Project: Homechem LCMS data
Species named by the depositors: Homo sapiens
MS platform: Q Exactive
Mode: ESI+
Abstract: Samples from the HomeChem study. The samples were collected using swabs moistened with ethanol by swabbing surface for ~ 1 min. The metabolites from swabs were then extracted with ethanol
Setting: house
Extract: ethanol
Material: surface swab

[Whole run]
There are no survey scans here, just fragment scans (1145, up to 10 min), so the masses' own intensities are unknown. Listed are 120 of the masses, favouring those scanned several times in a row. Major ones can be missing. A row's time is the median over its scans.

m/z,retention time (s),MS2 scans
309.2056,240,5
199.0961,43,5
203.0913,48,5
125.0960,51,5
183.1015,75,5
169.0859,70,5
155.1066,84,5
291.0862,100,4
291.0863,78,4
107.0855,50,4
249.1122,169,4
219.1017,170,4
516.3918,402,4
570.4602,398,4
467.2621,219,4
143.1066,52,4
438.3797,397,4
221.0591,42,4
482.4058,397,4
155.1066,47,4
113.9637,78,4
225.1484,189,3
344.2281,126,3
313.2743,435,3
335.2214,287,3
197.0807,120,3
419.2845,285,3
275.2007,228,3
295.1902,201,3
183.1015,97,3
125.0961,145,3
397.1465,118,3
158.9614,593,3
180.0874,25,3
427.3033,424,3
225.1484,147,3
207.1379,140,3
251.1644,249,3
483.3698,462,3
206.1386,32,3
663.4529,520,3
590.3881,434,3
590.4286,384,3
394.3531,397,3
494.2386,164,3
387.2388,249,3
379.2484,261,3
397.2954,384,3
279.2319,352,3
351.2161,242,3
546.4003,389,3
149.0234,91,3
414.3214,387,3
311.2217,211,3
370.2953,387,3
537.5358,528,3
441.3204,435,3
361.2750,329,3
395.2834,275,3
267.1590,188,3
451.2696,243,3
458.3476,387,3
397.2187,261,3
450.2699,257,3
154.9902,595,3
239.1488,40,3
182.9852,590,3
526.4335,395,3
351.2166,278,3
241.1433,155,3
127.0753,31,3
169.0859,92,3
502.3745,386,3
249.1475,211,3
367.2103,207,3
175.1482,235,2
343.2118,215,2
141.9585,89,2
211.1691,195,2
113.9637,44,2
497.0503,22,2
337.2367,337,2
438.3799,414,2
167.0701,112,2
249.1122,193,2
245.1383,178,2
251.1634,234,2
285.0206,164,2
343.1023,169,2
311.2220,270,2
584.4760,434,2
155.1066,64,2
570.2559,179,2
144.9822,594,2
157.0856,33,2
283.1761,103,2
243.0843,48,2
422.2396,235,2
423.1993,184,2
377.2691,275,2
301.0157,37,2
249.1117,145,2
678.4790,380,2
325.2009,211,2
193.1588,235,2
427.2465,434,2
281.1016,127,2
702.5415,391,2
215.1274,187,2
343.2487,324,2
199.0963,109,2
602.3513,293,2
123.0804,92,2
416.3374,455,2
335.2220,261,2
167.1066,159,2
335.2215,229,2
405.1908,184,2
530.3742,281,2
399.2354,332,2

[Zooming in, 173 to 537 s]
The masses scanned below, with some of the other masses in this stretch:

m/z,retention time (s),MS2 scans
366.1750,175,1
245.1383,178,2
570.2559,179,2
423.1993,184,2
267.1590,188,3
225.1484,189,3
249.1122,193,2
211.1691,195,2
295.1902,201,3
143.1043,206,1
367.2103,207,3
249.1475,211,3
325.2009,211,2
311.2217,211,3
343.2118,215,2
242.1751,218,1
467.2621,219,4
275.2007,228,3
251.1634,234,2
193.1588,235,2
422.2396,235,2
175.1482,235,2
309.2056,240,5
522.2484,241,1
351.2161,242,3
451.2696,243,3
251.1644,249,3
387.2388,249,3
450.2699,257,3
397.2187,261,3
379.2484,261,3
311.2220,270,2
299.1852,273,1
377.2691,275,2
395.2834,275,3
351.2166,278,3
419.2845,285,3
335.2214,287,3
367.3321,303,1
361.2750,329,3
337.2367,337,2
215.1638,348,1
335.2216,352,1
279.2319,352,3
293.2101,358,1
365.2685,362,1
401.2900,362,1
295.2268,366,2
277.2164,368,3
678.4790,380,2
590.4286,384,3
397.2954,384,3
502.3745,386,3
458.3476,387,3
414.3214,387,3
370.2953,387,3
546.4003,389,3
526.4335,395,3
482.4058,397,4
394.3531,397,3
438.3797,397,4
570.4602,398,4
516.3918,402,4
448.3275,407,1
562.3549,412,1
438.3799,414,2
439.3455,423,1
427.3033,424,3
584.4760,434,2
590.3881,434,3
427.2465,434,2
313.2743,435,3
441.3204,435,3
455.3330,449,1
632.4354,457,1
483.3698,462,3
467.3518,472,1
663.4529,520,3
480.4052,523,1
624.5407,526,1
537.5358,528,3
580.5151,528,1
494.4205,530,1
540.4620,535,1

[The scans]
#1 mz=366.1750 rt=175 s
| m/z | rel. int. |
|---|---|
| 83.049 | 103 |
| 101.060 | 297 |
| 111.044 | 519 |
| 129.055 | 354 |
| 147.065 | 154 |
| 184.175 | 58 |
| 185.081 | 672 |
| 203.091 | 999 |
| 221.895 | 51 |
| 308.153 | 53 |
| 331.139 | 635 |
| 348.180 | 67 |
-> Ion C15H28NO9+, likely [M+NH4]+ of C15H24O9; structure open. Estimated probability 0.99.
Fragment ions:
m/z 83.049 C5H7O+
m/z 101.060 C5H9O2+
m/z 111.044 C6H7O2+
m/z 129.055 C6H9O3+
m/z 147.065 C6H11O4+
m/z 185.081 C9H13O4+
m/z 203.091 C9H15O5+
m/z 331.139 C15H23O8+ (loss of H2O + NH3)
Ranked candidates for C15H24O9 [M+NH4]+:
O=C(O)CCCCC(=O)OCC(CO)OC(=O)CCCCC(=O)O, p=0.30
O=C(O)CCCCC(=O)OCC(O)COC(=O)CCCCC(=O)O (in silico), p=0.10
none of these, p=0.60

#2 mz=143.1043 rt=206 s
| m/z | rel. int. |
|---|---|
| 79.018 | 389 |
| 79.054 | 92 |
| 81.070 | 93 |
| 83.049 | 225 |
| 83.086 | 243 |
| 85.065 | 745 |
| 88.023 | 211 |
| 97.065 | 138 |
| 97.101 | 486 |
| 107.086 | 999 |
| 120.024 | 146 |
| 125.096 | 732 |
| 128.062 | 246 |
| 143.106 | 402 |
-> Ion C8H15O2+, likely [M+H]+ of C8H14O2; structure open. Estimated probability 0.85.
Fragment ions:
m/z 79.054 C6H7+
m/z 81.070 C6H9+ (loss of C2H6O2)
m/z 83.049 C5H7O+ (loss of C3H8O)
m/z 83.086 C6H11+ (loss of C2H4O2)
m/z 85.065 C5H9O+ (loss of C3H6O)
m/z 97.065 C6H9O+ (loss of C2H6O)
m/z 97.101 C7H13+ (loss of CH2O2)
m/z 107.086 C8H11+ (loss of 2 H2O)
m/z 125.096 C8H13O+ (loss of H2O)
m/z 143.106 C8H15O2+ (precursor)

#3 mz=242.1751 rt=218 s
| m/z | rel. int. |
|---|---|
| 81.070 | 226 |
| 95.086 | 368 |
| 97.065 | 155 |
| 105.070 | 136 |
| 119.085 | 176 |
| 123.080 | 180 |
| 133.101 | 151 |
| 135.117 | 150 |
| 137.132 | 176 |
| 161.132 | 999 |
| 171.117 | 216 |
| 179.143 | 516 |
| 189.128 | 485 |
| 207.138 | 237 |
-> Ion formula C13H24NO3+; adduct and structure open. Estimated probability 0.99.
Fragment ions:
m/z 81.070 C6H9+
m/z 95.086 C7H11+
m/z 97.065 C6H9O+
m/z 105.070 C8H9+
m/z 119.085 C9H11+
m/z 123.080 C8H11O+
m/z 133.101 C10H13+
m/z 135.117 C10H15+
m/z 137.132 C10H17+
m/z 161.132 C12H17+
m/z 171.117 C13H15+
m/z 179.143 C12H19O+ (loss of CH5NO2)
m/z 189.128 C13H17O+ (loss of 2 H2O + NH3)
m/z 207.138 C13H19O2+ (loss of H2O + NH3)

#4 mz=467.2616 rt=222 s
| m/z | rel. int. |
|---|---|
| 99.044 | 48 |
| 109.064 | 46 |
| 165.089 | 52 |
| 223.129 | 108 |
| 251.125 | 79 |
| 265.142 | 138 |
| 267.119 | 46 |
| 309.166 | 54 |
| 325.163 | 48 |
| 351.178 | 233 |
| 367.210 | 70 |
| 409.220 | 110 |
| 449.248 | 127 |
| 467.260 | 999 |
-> Ion C23H40NaO8+, likely [M+Na]+ of C23H40O8; structure open. Estimated probability 0.93.
Fragment ions:
m/z 99.044 C5H7O2+
m/z 109.064 C7H9O+
m/z 165.089 C8H14NaO2+
m/z 223.129 C11H20NaO3+
m/z 251.125 C12H20NaO4+
m/z 265.142 C13H22NaO4+
m/z 325.163 C15H26NaO6+
m/z 351.178 C17H28NaO6+
m/z 367.210 C18H32NaO6+
m/z 409.220 C20H34NaO7+ (loss of C3H6O)
m/z 467.260 C23H40NaO8+ (precursor)

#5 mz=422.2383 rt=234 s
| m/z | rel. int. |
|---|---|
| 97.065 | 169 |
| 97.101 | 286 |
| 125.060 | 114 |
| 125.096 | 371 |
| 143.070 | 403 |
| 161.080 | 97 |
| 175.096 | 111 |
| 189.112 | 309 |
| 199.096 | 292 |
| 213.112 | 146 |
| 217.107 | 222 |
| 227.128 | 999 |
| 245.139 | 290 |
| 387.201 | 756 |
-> Ion formula probably C19H36NO9+.
Fragment ions:
m/z 97.065 C6H9O+
m/z 97.101 C7H13+
m/z 125.060 C7H9O2+
m/z 125.096 C8H13O+
m/z 143.070 C7H11O3+
m/z 161.080 C7H13O4+
m/z 175.096 C8H15O4+
m/z 189.112 C9H17O4+
m/z 199.096 C10H15O4+
m/z 213.112 C11H17O4+
m/z 217.107 C10H17O5+
m/z 227.128 C12H19O4+
m/z 245.139 C12H21O5+
m/z 387.201 C19H31O8+ (loss of H2O + NH3)

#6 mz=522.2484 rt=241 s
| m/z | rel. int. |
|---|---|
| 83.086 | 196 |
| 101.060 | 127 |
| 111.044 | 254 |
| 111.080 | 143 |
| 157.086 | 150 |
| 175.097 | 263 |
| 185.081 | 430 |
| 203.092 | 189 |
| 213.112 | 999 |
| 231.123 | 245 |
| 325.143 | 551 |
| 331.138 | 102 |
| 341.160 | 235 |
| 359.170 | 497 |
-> By mass alone: 157.086 C8H13O3+, 111.080 C7H11O+, 111.044 C6H7O2+, 101.060 C5H9O2+, 83.086 C6H11+. Tentative formulas, best first: C22H40N3O9S+ 0.09.

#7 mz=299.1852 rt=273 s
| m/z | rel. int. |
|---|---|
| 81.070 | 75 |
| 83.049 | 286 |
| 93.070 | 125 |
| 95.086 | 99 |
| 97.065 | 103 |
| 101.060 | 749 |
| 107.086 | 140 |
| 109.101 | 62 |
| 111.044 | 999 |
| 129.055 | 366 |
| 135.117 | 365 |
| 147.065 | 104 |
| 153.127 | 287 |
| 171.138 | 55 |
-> Ion formula C16H27O5+; adduct and structure open. Estimated probability 1.00.
Fragment ions:
m/z 81.070 C6H9+
m/z 83.049 C5H7O+
m/z 93.070 C7H9+
m/z 95.086 C7H11+
m/z 97.065 C6H9O+
m/z 101.060 C5H9O2+
m/z 107.086 C8H11+
m/z 109.101 C8H13+
m/z 111.044 C6H7O2+
m/z 129.055 C6H9O3+
m/z 135.117 C10H15+
m/z 147.065 C6H11O4+
m/z 153.127 C10H17O+
m/z 171.138 C10H19O2+

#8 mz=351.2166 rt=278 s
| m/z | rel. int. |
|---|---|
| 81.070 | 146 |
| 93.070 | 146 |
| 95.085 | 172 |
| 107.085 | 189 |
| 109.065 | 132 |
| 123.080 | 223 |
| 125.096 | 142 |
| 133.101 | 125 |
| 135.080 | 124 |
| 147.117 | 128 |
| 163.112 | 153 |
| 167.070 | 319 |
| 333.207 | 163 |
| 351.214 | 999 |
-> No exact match. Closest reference: FA 18:3;O2 ([M+H-H2O]+ 293.2111), shifted by +58.0055 (+C2H2O2). (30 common, 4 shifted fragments) That gives C20H31O5+. Treat the relationship as a lead only.
Fragment ions:
m/z 81.070 C6H9+
m/z 93.070 C7H9+
m/z 95.085 C7H11+
m/z 107.085 C8H11+
m/z 109.065 C7H9O+
m/z 123.080 C8H11O+
m/z 125.096 C8H13O+
m/z 133.101 C10H13+
m/z 135.080 C9H11O+
m/z 147.117 C11H15+
m/z 163.112 C11H15O+
m/z 167.070 C9H11O3+
m/z 333.207 C20H29O4+ (loss of H2O)
m/z 351.214 C20H31O5+ (precursor)

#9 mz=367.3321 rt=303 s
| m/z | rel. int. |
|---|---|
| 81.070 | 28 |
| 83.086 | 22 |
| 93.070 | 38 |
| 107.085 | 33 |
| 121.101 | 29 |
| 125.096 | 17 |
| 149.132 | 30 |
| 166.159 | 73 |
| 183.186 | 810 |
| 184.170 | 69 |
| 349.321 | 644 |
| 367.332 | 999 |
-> Ion formula C22H43N2O2+; adduct and structure open. Estimated probability 0.98.
Fragment ions:
m/z 93.070 C7H9+
m/z 107.085 C8H11+
m/z 166.159 C11H20N+
m/z 183.186 C11H23N2+
m/z 184.170 C11H22NO+
m/z 349.321 C22H41N2O+ (loss of H2O)
m/z 367.332 C22H43N2O2+ (precursor)

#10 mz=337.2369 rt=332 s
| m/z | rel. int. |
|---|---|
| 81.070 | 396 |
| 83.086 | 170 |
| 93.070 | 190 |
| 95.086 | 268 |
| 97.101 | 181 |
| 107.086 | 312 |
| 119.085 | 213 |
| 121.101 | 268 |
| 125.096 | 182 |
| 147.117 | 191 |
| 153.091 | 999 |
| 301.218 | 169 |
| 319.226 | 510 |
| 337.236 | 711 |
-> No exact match. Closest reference: FA 18:2;O3 ([M+H-2H2O]+ 293.2111), shifted by +44.0262 (+C2H4O). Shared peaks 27, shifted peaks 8. Ion formula C20H33O4+. The link is tentative.
Fragment ions:
m/z 81.070 C6H9+
m/z 83.086 C6H11+
m/z 93.070 C7H9+
m/z 95.086 C7H11+
m/z 97.101 C7H13+
m/z 107.086 C8H11+
m/z 119.085 C9H11+
m/z 121.101 C9H13+
m/z 125.096 C8H13O+
m/z 147.117 C11H15+
m/z 153.091 C9H13O2+
m/z 319.226 C20H31O3+ (loss of H2O)
m/z 337.236 C20H33O4+ (precursor)

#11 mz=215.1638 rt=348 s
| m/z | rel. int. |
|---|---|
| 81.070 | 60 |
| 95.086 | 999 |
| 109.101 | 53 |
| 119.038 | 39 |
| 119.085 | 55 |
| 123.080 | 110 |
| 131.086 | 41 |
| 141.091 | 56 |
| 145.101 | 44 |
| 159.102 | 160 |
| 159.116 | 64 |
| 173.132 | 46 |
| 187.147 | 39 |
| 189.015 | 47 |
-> Ion C12H23O3+, likely [M+H]+ of C12H22O3; structure open. Estimated probability 0.96.
Fragment ions:
m/z 81.070 C6H9+
m/z 95.086 C7H11+
m/z 109.101 C8H13+
m/z 119.085 C9H11+
m/z 131.086 C10H11+
m/z 141.091 C8H13O2+ (loss of C4H10O)
m/z 145.101 C11H13+
m/z 159.102 C8H15O3+ (loss of C4H8)
Ranked candidates for C12H22O3 [M+H]+:
butyl 8-oxooctanoate, CCCCOC(=O)CCCCCCC=O, p=0.07
butyl 7-oxooctanoate, CCCCOC(=O)CCCCCC(C)=O, p=0.03
none of these, p=0.90

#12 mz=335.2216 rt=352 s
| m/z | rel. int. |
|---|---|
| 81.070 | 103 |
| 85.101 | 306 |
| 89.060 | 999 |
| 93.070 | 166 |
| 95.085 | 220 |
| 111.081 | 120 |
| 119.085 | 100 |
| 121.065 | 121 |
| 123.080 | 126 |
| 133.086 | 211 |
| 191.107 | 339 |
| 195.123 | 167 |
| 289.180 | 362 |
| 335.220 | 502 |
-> Ion formula C20H31O4+; adduct and structure open. Estimated probability 0.99.
Fragment ions:
m/z 81.070 C6H9+
m/z 85.101 C6H13+
m/z 93.070 C7H9+
m/z 95.085 C7H11+
m/z 111.081 C7H11O+
m/z 119.085 C9H11+
m/z 121.065 C8H9O+
m/z 123.080 C8H11O+
m/z 191.107 C12H15O2+
m/z 289.180 C18H25O3+ (loss of C2H6O)
m/z 335.220 C20H31O4+ (precursor)

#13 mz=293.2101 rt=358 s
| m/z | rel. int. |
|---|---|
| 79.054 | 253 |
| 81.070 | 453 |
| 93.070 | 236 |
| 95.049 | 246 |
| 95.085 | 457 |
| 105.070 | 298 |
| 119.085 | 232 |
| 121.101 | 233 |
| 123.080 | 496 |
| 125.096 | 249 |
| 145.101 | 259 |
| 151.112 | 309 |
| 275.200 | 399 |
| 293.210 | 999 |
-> Ion formula C18H29O3+; adduct and structure open. Estimated probability 1.00.
Fragment ions:
m/z 79.054 C6H7+
m/z 81.070 C6H9+
m/z 93.070 C7H9+
m/z 95.049 C6H7O+
m/z 95.085 C7H11+
m/z 105.070 C8H9+
m/z 119.085 C9H11+
m/z 121.101 C9H13+
m/z 123.080 C8H11O+
m/z 125.096 C8H13O+
m/z 145.101 C11H13+
m/z 151.112 C10H15O+
m/z 275.200 C18H27O2+ (loss of H2O)
m/z 293.210 C18H29O3+ (precursor)

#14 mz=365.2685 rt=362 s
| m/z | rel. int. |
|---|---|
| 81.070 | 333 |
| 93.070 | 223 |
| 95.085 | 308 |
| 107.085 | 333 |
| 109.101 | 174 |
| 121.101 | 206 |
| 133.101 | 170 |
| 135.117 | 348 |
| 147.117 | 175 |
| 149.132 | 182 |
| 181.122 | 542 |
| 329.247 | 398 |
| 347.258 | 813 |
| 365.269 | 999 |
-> Ion formula C22H37O4+; adduct and structure open. Estimated probability 0.99.
Fragment ions:
m/z 81.070 C6H9+
m/z 93.070 C7H9+
m/z 95.085 C7H11+
m/z 107.085 C8H11+
m/z 109.101 C8H13+
m/z 121.101 C9H13+
m/z 133.101 C10H13+
m/z 135.117 C10H15+
m/z 147.117 C11H15+
m/z 149.132 C11H17+
m/z 181.122 C11H17O2+
m/z 329.247 C22H33O2+ (loss of 2 H2O)
m/z 347.258 C22H35O3+ (loss of H2O)
m/z 365.269 C22H37O4+ (precursor)

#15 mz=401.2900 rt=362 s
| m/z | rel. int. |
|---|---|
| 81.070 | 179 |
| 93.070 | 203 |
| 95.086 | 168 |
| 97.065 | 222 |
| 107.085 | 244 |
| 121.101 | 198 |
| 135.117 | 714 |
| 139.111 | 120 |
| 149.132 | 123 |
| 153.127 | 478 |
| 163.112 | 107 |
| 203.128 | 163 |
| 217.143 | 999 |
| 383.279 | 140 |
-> Ion C22H41O6+, likely [M+H]+ of C22H40O6; structure open. Estimated probability 0.99. Likely class: Fatty Acyls.
Fragment ions:
m/z 81.070 C6H9+
m/z 93.070 C7H9+
m/z 95.086 C7H11+
m/z 97.065 C6H9O+
m/z 107.085 C8H11+
m/z 121.101 C9H13+
m/z 135.117 C10H15+
m/z 139.111 C9H15O+
m/z 149.132 C11H17+
m/z 153.127 C10H17O+
m/z 163.112 C11H15O+
m/z 203.128 C10H19O4+
m/z 217.143 C11H21O4+
m/z 383.279 C22H39O5+ (loss of H2O)

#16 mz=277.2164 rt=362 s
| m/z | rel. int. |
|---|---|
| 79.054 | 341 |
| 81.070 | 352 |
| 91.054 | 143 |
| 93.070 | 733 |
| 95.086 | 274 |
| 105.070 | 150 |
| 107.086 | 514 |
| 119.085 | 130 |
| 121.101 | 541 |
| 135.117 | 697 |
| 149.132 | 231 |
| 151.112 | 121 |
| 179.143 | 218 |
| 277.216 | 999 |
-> Ion formula C18H29O2+; adduct and structure open. Estimated probability 1.00.
Fragment ions:
m/z 79.054 C6H7+
m/z 81.070 C6H9+
m/z 91.054 C7H7+
m/z 93.070 C7H9+
m/z 95.086 C7H11+
m/z 105.070 C8H9+
m/z 107.086 C8H11+
m/z 119.085 C9H11+
m/z 121.101 C9H13+
m/z 135.117 C10H15+
m/z 149.132 C11H17+
m/z 151.112 C10H15O+
m/z 179.143 C12H19O+ (loss of C6H10O)
m/z 277.216 C18H29O2+ (precursor)

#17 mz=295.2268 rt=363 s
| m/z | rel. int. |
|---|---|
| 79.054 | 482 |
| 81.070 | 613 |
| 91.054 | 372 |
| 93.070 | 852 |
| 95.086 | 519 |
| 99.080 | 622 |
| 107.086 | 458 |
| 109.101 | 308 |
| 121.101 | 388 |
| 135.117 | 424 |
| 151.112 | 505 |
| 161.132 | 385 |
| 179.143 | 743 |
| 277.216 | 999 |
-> Ion C18H31O3+, likely [M+H]+ of C18H30O3; structure open. Estimated probability 0.93.
Fragment ions:
m/z 79.054 C6H7+
m/z 81.070 C6H9+
m/z 91.054 C7H7+
m/z 93.070 C7H9+
m/z 95.086 C7H11+
m/z 99.080 C6H11O+
m/z 107.086 C8H11+
m/z 109.101 C8H13+
m/z 121.101 C9H13+
m/z 135.117 C10H15+
m/z 151.112 C10H15O+
m/z 161.132 C12H17+
m/z 179.143 C12H19O+
m/z 277.216 C18H29O2+ (loss of H2O)

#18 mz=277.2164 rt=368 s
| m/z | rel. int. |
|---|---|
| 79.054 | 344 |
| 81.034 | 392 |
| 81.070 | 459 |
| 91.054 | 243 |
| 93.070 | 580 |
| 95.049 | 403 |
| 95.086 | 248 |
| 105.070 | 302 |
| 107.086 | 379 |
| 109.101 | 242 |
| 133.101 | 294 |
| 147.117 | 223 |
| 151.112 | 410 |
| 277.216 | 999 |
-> Ion formula C18H29O2+; adduct and structure open. Estimated probability 1.00.
Fragment ions:
m/z 79.054 C6H7+
m/z 81.034 C5H5O+
m/z 81.070 C6H9+
m/z 91.054 C7H7+
m/z 93.070 C7H9+
m/z 95.049 C6H7O+
m/z 95.086 C7H11+
m/z 105.070 C8H9+
m/z 107.086 C8H11+
m/z 109.101 C8H13+
m/z 133.101 C10H13+
m/z 147.117 C11H15+
m/z 151.112 C10H15O+
m/z 277.216 C18H29O2+ (precursor)

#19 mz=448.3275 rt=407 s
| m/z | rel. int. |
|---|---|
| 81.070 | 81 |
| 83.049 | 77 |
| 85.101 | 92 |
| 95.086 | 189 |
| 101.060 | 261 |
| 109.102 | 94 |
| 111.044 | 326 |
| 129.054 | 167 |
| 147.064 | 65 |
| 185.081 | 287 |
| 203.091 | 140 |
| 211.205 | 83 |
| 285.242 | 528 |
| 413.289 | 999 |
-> Mass differences fit H2O + NH3 to 413.289. Tentative formulas, best first: C23H46NO7+ 0.71. If C23H46NO7+: assigned product ions: 413.289 C23H41O6+, 285.242 C17H33O3+, 211.205 C14H27O+, 203.091 C9H15O5+, 185.081 C9H13O4+, 147.064 C6H11O4+, 129.054 C6H9O3+, 111.044 C6H7O2+, 109.102 C8H13+, 101.060 C5H9O2+, 95.086 C7H11+, 85.101 C6H13+, 83.049 C5H7O+, 81.070 C6H9+.

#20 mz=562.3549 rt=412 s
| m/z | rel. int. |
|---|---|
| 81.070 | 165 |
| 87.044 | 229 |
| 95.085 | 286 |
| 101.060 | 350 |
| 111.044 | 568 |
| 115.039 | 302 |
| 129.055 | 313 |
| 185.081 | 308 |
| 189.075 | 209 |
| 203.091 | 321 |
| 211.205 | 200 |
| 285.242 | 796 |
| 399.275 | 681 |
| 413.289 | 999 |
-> By mass alone: 129.055 C6H9O3+, 115.039 C5H7O3+, 111.044 C6H7O2+, 101.060 C5H9O2+, 95.085 C7H11+, 87.044 C4H7O2+, 81.070 C6H9+.

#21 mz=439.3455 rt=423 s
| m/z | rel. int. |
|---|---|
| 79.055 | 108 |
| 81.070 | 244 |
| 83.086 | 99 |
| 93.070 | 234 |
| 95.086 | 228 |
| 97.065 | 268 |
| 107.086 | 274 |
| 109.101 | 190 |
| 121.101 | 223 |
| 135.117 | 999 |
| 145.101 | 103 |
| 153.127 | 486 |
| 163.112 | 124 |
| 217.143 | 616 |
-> By mass alone: 163.112 C11H15O+, 153.127 C10H17O+, 145.101 C11H13+, 135.117 C10H15+, 121.101 C9H13+, 109.101 C8H13+, 107.086 C8H11+, 97.065 C6H9O+, 95.086 C7H11+, 93.070 C7H9+, 83.086 C6H11+, 81.070 C6H9+, 79.055 C6H7+.

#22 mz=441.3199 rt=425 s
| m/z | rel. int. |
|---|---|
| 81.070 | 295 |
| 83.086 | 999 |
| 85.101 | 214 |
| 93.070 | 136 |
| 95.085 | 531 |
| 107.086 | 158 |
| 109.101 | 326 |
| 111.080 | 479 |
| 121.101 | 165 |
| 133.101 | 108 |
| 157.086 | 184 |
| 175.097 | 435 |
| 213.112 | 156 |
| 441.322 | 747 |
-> Tentative formulas, best first: C25H45O6+ 0.51. If right, neutral C25H44O6, [M+H]+. If C25H45O6+: fragment formulas: 213.112 C11H17O4+, 175.097 C8H15O4+, 157.086 C8H13O3+, 133.101 C10H13+, 121.101 C9H13+, 111.080 C7H11O+, 109.101 C8H13+, 107.086 C8H11+, 95.085 C7H11+, 93.070 C7H9+, 85.101 C6H13+, 83.086 C6H11+, 81.070 C6H9+.

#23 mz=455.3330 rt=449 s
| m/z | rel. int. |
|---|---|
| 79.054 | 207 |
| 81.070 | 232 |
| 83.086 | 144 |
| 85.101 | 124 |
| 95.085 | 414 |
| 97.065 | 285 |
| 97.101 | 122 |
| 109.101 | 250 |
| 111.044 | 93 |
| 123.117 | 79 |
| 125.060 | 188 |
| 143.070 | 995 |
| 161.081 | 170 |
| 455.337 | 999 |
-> Ion formula probably C24H48NaO6+. This ion alone may not settle the call. Estimated probability 0.69.
Fragment ions:
m/z 79.054 C6H7+
m/z 81.070 C6H9+
m/z 83.086 C6H11+
m/z 85.101 C6H13+
m/z 95.085 C7H11+
m/z 97.065 C6H9O+
m/z 97.101 C7H13+
m/z 109.101 C8H13+
m/z 111.044 C6H7O2+
m/z 123.117 C9H15+
m/z 125.060 C7H9O2+
m/z 143.070 C7H11O3+
m/z 161.081 C7H13O4+
m/z 455.337 C24H48NaO6+ (precursor)

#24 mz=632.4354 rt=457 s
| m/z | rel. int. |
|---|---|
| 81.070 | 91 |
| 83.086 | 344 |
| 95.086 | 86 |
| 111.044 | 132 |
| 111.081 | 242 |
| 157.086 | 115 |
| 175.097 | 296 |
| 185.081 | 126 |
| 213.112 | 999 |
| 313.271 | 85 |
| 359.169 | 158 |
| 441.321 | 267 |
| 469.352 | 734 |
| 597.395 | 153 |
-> Ion formula probably C33H62NO10+.
Fragment ions:
m/z 81.070 C6H9+
m/z 83.086 C6H11+
m/z 95.086 C7H11+
m/z 111.044 C6H7O2+
m/z 111.081 C7H11O+
m/z 157.086 C8H13O3+
m/z 175.097 C8H15O4+
m/z 185.081 C9H13O4+
m/z 213.112 C11H17O4+
m/z 359.169 C17H27O8+
m/z 441.321 C25H45O6+
m/z 469.352 C27H49O6+

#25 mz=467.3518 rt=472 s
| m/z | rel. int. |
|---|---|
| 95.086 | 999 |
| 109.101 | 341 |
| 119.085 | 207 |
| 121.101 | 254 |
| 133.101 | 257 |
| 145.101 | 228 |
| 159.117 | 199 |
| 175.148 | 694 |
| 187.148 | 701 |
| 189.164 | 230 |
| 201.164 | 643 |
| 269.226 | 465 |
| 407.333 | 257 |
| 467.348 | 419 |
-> Level 3: related to the [M+H]+ ion of methyl betulonate, C=C(C)C1CCC2(C(=O)OC)CCC3(C)C(CCC4C5(C)CCC(=O)C(C)(C)C5CCC43C)C12, with -H2 (-2.0157 Da). (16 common, 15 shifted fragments) Ion C31H47O3+, neutral C31H46O3. Likely change: two fewer hydrogens (one more ring or double bond). The formula is firmer than the structure.
Fragment ions:
m/z 95.086 C7H11+
m/z 109.101 C8H13+
m/z 119.085 C9H11+
m/z 121.101 C9H13+
m/z 133.101 C10H13+
m/z 145.101 C11H13+
m/z 159.117 C12H15+
m/z 175.148 C13H19+
m/z 187.148 C14H19+
m/z 189.164 C14H21+
m/z 201.164 C15H21+
m/z 467.348 C31H47O3+ (precursor)

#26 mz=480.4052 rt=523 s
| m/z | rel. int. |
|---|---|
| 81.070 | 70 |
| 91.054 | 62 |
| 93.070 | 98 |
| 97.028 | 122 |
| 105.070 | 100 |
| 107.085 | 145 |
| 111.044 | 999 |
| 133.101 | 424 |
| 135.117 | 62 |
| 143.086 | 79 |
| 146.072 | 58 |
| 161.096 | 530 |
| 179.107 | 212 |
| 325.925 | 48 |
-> Ion formula C29H54NO4+; adduct and structure open. Estimated probability 0.98.
Fragment ions:
m/z 81.070 C6H9+
m/z 91.054 C7H7+
m/z 93.070 C7H9+
m/z 97.028 C5H5O2+
m/z 105.070 C8H9+
m/z 107.085 C8H11+
m/z 111.044 C6H7O2+
m/z 133.101 C10H13+
m/z 135.117 C10H15+
m/z 143.086 C11H11+
m/z 161.096 C11H13O+
m/z 179.107 C11H15O2+

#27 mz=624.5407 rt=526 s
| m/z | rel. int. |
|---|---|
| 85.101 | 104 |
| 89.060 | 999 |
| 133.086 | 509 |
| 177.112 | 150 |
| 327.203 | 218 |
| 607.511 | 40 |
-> Ion C34H74NO8+, likely [M+NH4]+ of C34H70O8; structure open. Estimated probability 0.96.
Fragment ions:
m/z 85.101 C6H13+
Ranked candidates for C34H70O8 [M+NH4]+:
CCCCCCCCCCCCCCCCCCCCOCCOCCOCCOCCOCCOCCOCCO (in silico), p=0.15
CC(C)CCCC(C)CCCC(C)CCCC(C)CCOCCOCCOCCOCCOCCOCCOCCO, p=0.12
none of these, p=0.73

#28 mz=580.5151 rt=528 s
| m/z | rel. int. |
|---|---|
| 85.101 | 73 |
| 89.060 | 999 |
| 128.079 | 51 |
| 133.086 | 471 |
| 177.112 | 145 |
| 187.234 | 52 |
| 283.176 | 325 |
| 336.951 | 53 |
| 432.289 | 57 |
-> Ion C32H70NO7+, likely [M+NH4]+ of C32H66O7; structure open. Estimated probability 0.96.
Fragment ions:
m/z 85.101 C6H13+
Ranked candidates for C32H66O7 [M+NH4]+:
CCCCCCCCCCCCCCCCCCCCOCCOCCOCCOCCOCCOCCO (in silico), p=0.15
CC(C)CCCC(C)CCCC(C)CCCC(C)CCOCCOCCOCCOCCOCCOCCO (in silico), p=0.03
none of these, p=0.82

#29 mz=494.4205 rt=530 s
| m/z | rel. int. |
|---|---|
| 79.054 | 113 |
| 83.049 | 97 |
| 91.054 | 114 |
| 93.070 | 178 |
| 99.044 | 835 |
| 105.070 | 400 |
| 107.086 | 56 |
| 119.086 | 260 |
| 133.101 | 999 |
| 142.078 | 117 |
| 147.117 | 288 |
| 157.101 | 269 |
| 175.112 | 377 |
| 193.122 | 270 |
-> Ion formula probably C30H56NO4+. Estimated probability 0.88.
Fragment ions:
m/z 79.054 C6H7+
m/z 83.049 C5H7O+
m/z 91.054 C7H7+
m/z 93.070 C7H9+
m/z 99.044 C5H7O2+
m/z 105.070 C8H9+
m/z 107.086 C8H11+
m/z 119.086 C9H11+
m/z 133.101 C10H13+
m/z 142.078 C11H10+•
m/z 147.117 C11H15+
m/z 157.101 C12H13+
m/z 175.112 C12H15O+
m/z 193.122 C12H17O2+

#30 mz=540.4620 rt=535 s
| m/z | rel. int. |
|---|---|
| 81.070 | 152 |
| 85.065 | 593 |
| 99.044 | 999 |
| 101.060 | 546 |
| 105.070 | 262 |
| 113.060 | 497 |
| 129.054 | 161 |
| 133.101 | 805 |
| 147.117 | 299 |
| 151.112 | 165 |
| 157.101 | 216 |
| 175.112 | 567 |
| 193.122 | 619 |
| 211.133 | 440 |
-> Ion formula probably C32H62NO5+. Estimated probability 0.58.
Fragment ions:
m/z 81.070 C6H9+
m/z 85.065 C5H9O+
m/z 99.044 C5H7O2+
m/z 101.060 C5H9O2+
m/z 105.070 C8H9+
m/z 113.060 C6H9O2+
m/z 129.054 C6H9O3+
m/z 133.101 C10H13+
m/z 147.117 C11H15+
m/z 151.112 C10H15O+
m/z 157.101 C12H13+
m/z 175.112 C12H15O+
m/z 193.122 C12H17O2+
m/z 211.133 C12H19O3+

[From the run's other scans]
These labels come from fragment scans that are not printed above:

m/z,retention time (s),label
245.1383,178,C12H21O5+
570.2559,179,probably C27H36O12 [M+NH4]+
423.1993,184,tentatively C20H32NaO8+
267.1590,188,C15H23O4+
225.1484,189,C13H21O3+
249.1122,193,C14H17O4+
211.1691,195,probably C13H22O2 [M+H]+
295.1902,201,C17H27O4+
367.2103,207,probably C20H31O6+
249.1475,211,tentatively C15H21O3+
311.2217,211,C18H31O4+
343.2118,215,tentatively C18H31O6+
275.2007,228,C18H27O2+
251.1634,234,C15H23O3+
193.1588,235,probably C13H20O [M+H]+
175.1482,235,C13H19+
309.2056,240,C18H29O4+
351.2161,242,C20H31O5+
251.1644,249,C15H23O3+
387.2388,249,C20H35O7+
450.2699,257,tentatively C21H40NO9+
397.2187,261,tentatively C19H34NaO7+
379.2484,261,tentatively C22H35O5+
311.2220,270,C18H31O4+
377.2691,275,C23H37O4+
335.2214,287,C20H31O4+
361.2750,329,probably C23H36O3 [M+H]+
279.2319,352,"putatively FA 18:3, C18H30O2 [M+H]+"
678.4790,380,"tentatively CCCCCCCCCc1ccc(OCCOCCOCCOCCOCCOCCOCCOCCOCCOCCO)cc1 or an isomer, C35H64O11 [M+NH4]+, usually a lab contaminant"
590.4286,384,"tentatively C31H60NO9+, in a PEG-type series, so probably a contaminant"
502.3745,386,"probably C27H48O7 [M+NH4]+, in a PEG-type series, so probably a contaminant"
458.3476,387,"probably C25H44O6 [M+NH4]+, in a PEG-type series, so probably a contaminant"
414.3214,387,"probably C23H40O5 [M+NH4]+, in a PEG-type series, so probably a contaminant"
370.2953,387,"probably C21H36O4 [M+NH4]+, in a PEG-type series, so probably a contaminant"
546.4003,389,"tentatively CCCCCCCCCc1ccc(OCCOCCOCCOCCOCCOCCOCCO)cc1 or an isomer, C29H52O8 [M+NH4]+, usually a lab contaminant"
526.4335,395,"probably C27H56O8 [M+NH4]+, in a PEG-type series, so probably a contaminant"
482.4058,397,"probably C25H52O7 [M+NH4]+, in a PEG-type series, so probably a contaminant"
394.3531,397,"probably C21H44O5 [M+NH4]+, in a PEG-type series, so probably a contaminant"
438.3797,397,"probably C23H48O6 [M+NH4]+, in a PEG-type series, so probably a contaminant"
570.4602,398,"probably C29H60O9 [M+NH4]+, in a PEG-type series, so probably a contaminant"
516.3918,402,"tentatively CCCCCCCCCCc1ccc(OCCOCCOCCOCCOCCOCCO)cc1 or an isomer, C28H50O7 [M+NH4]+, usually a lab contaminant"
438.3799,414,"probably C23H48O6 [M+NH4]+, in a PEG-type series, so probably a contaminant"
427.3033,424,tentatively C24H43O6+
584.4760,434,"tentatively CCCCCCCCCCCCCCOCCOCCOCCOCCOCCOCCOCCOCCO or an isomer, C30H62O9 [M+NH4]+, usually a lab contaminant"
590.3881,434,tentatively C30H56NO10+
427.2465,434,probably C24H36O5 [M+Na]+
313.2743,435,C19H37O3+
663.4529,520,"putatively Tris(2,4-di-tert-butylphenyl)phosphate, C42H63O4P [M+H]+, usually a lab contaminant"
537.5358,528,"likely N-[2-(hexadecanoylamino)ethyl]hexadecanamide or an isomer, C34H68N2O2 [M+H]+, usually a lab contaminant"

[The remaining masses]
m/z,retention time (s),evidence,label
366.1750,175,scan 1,probably C15H24O9 [M+NH4]+
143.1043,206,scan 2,probably C8H14O2 [M+H]+
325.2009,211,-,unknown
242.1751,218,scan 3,C13H24NO3+
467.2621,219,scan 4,probably C23H40O8 [M+Na]+
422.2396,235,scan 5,tentatively C19H36NO9+
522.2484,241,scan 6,unknown
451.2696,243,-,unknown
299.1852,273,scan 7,C16H27O5+
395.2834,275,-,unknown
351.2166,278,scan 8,C20H31O5+
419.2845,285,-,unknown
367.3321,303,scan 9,C22H43N2O2+
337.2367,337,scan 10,C20H33O4+
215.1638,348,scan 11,probably C12H22O3 [M+H]+
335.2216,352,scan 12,C20H31O4+
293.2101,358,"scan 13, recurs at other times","C18H29O3+ (perhaps background, or a peak's tail)"
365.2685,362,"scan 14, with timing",probably [M+H-2H2O]+ of the molecule that gives 401.2900 (C22H40O6)
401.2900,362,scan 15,probably C22H40O6 [M+H]+
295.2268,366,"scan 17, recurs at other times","probably C18H30O3 [M+H]+ (perhaps background, or a peak's tail)"
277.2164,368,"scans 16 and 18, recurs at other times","C18H29O2+ (perhaps background, or a peak's tail)"
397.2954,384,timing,"probably [M+H]+ of the molecule that gives 414.3214 (C23H40O5), in a PEG-type series, so probably a contaminant"
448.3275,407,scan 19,unknown
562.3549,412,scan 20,unknown
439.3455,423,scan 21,unknown
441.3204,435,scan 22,unknown
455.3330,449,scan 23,tentatively C24H48NaO6+
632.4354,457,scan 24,tentatively C33H62NO10+
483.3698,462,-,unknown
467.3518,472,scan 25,probably C31H46O3 [M+H]+
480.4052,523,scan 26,C29H54NO4+
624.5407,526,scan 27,probably C34H70O8 [M+NH4]+
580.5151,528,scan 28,probably C32H66O7 [M+NH4]+
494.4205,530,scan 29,tentatively C30H56NO4+
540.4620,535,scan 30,tentatively C32H62NO5+

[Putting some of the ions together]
- At 362 s, 2 masses probably come from one molecule, C22H40O6: 401.2900 [M+H]+ and 365.2685 [M+H-2H2O]+.
- At 387 s, 2 masses probably come from one molecule, C23H40O5, in a PEG-type series, so probably a contaminant: 414.3214 [M+NH4]+ and 397.2954 [M+H]+.